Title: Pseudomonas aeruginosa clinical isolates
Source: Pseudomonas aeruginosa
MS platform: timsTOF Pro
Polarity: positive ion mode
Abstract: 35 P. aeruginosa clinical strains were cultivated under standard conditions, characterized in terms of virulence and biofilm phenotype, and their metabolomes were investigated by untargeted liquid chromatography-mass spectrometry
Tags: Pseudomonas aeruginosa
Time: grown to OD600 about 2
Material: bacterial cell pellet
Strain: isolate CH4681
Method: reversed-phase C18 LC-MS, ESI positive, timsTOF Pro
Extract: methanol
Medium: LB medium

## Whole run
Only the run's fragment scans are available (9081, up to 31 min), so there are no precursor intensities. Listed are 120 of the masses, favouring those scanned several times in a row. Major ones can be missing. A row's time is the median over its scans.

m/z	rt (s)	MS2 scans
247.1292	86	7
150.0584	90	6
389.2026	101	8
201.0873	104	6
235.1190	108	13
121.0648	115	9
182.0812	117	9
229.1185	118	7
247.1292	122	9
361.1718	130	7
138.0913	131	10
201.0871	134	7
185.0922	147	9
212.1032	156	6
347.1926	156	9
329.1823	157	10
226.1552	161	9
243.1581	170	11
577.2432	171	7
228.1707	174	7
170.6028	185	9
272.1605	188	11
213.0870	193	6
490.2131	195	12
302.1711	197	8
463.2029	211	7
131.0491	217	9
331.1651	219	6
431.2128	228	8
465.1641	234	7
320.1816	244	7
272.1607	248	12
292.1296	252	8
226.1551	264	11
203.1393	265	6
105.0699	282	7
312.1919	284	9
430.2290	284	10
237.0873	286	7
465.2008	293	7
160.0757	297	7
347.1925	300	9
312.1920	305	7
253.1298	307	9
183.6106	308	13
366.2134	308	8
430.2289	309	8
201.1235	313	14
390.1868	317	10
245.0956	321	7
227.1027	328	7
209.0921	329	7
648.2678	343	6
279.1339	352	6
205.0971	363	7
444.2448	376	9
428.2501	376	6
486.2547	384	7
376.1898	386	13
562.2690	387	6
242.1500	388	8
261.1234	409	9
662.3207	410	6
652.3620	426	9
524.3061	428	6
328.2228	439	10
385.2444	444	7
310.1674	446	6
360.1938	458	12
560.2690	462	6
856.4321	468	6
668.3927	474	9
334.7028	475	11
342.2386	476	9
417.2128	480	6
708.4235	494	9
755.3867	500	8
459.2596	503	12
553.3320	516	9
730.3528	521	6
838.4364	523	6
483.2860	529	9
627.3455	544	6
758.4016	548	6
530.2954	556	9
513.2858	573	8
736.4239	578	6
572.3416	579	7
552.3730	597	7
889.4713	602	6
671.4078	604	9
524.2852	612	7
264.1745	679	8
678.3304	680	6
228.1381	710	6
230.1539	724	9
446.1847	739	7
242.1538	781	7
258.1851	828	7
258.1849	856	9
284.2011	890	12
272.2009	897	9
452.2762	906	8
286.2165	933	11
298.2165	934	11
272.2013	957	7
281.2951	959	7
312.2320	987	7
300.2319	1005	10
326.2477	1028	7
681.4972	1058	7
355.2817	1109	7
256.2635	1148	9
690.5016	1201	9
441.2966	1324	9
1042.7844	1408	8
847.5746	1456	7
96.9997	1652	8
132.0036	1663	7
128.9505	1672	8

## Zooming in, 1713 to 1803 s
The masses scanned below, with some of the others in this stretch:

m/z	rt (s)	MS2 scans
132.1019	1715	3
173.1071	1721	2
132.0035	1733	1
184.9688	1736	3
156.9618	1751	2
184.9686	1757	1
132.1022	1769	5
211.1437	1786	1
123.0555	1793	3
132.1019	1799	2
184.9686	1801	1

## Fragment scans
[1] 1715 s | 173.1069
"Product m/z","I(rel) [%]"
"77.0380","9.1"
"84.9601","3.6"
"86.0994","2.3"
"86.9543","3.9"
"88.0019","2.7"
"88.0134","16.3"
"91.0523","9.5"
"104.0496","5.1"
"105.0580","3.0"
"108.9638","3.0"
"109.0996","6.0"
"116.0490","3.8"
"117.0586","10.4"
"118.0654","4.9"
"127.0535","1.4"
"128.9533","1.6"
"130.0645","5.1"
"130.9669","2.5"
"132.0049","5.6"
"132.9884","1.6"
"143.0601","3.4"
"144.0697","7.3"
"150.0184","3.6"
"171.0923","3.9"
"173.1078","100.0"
Ion formula probably C11H13N2+. This scan alone may not settle the call.

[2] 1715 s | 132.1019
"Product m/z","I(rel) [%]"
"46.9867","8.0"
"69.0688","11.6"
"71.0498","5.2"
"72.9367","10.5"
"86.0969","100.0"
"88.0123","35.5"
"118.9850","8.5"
Ion C6H14NO2+, likely [M+H]+ of C6H13NO2; structure open.
Peak formulas, by exact mass:
  86.0969 C5H12N+ (CH2O2 lost)
  71.0498 C4H7O+ (C2H7NO lost)
Structure candidates for C6H13NO2 [M+H]+, most likely first:
  Leucine, CC(C)CC(N)C(=O)O: 0.35
  Isoleucine, CCC(C)C(N)C(=O)O: 0.04
  none of these: 0.61

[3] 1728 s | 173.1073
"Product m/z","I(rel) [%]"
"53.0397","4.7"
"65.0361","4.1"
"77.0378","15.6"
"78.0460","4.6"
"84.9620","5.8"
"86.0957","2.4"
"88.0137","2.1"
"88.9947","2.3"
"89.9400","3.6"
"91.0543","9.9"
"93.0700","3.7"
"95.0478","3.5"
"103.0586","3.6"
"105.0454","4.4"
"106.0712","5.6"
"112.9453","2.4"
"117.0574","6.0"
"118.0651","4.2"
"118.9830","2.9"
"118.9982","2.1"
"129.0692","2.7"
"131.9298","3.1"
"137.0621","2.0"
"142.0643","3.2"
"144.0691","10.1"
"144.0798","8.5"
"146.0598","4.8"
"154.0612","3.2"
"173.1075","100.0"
Ion formula C11H13N2+; adduct and structure open.
Peak formulas, by exact mass:
  173.1075 C11H13N2+ (precursor)
  144.0798 C10H10N+ (CH3N lost)
  144.0691 C9H8N2+•
  142.0643 C10H8N+ (CH5N lost)
  129.0692 C10H9+ (CH4N2 lost)
  118.0651 C8H8N+ (C3H5N lost)
  117.0574 C8H7N+•
  105.0454 C6H5N2+ (C5H8 lost)
  93.0700 C7H9+ (C4H4N2 lost)
  91.0543 C7H7+ (C4H6N2 lost)
  78.0460 C6H6+•
  77.0378 C6H5+ (C5H8N2 lost)

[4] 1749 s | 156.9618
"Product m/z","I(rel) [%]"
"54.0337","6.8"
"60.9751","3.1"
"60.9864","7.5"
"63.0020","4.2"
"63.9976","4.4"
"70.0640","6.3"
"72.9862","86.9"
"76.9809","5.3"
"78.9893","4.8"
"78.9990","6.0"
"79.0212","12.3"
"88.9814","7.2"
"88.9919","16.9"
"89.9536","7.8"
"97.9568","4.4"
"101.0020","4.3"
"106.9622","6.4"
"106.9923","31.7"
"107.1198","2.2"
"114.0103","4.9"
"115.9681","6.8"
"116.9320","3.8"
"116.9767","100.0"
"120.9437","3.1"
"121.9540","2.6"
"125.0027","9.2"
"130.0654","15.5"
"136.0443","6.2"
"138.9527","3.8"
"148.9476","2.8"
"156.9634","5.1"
Formula: undetermined. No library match.

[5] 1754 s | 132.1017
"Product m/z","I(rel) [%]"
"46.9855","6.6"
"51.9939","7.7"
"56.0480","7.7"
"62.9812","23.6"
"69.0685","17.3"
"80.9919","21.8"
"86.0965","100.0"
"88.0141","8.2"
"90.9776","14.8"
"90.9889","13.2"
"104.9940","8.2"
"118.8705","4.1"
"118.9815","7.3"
Ion C6H14NO2+, likely [M+H]+ of C6H13NO2; structure open. Class: Carboxylic acids and derivatives.
Peak formulas, by exact mass:
  86.0965 C5H12N+ (CH2O2 lost)
Structure candidates for C6H13NO2 [M+H]+, most likely first:
  Isoleucine, CCC(C)C(N)C(=O)O: 0.24
  Leucine, CC(C)CC(N)C(=O)O: 0.09
  Norleucine, CCCCC(N)C(=O)O: 0.04
  none of these: 0.63

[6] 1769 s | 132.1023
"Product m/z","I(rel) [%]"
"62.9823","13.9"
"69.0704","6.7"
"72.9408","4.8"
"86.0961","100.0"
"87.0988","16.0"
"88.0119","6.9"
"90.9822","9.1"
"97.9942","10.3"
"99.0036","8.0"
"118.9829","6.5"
Ion C6H14NO2+, likely [M+H]+ of C6H13NO2; structure open.
Peak formulas, by exact mass:
  86.0961 C5H12N+ (CH2O2 lost)
  69.0704 C5H9+ (CH5NO2 lost)
Structure candidates for C6H13NO2 [M+H]+, most likely first:
  Leucine, CC(C)CC(N)C(=O)O: 0.35
  Norleucine, CCCCC(N)C(=O)O: 0.06
  none of these: 0.59

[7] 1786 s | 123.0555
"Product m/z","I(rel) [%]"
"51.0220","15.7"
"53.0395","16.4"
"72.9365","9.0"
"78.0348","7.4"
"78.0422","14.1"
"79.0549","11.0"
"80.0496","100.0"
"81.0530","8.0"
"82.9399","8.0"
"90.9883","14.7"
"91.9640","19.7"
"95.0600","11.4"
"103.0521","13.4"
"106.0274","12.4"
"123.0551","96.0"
Ion C6H7N2O+, likely [M+H]+ of C6H6N2O; structure open.
Peak formulas, by exact mass:
  123.0551 C6H7N2O+ (precursor)
  95.0600 C5H7N2+ (CO lost)
  80.0496 C5H6N+ (HNCO lost)
  53.0395 C4H5+ (C2H2N2O lost)
  51.0220 C4H3+ (C2H4N2O lost)
Structure candidates for C6H6N2O [M+H]+, most likely first:
  Nicotinamide, NC(=O)c1cccnc1: 0.39
  Isonicotinamide, NC(=O)c1ccncc1: 0.04
  none of these: 0.57

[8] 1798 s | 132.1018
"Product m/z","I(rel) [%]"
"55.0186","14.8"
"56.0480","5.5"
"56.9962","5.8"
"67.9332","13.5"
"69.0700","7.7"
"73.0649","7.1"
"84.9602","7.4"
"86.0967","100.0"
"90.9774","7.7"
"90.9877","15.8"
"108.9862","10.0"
Ion C6H14NO2+, likely [M+H]+ of C6H13NO2; structure open.
Peak formulas, by exact mass:
  86.0967 C5H12N+ (CH2O2 lost)
  73.0649 C4H9O+ (C2H5NO lost)
  69.0700 C5H9+ (CH5NO2 lost)
  56.9962 C2HO2+
  55.0186 C3H3O+

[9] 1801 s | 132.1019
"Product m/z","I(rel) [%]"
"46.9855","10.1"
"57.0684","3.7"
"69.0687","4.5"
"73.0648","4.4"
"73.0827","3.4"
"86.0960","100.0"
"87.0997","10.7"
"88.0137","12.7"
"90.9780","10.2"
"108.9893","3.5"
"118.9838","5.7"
[M+H]+ of C6H13NO2; a weak lead is Leucine, CC(C)CC(N)C(=O)O or something close to it. This scan alone may not settle the call.
Peak formulas, by exact mass:
  86.0960 C5H12N+ (CH2O2 lost)
  73.0648 C4H9O+ (C2H5NO lost)

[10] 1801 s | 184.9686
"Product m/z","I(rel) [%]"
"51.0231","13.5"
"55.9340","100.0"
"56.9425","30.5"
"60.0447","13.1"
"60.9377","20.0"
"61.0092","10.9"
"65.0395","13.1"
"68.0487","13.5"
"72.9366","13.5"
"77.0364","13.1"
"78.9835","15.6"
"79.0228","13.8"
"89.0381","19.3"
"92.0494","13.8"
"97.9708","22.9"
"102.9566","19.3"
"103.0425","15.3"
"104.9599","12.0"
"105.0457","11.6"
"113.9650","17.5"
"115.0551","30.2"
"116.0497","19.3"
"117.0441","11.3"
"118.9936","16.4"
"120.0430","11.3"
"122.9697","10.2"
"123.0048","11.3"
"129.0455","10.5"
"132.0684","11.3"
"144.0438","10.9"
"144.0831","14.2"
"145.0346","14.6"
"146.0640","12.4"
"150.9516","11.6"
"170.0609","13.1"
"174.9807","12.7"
Formula: undetermined. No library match.

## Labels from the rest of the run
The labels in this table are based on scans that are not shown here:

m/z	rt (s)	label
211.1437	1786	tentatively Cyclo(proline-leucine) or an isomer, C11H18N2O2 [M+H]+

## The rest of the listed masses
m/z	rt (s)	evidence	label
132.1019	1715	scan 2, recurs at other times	probably C6H13NO2 [M+H]+ (perhaps background, or a peak's tail)
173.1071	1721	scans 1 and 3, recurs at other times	tentatively C11H13N2+ (perhaps background, or a peak's tail)
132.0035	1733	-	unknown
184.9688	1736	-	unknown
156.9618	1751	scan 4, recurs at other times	unknown (perhaps background, or a peak's tail)
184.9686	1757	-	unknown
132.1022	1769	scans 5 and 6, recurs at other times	probably C6H13NO2 [M+H]+ (perhaps background, or a peak's tail)
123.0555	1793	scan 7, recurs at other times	probably C6H6N2O [M+H]+ (perhaps background, or a peak's tail)
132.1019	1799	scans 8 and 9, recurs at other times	tentatively Leucine or an isomer, C6H13NO2 [M+H]+ (perhaps background, or a peak's tail)
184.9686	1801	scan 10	unknown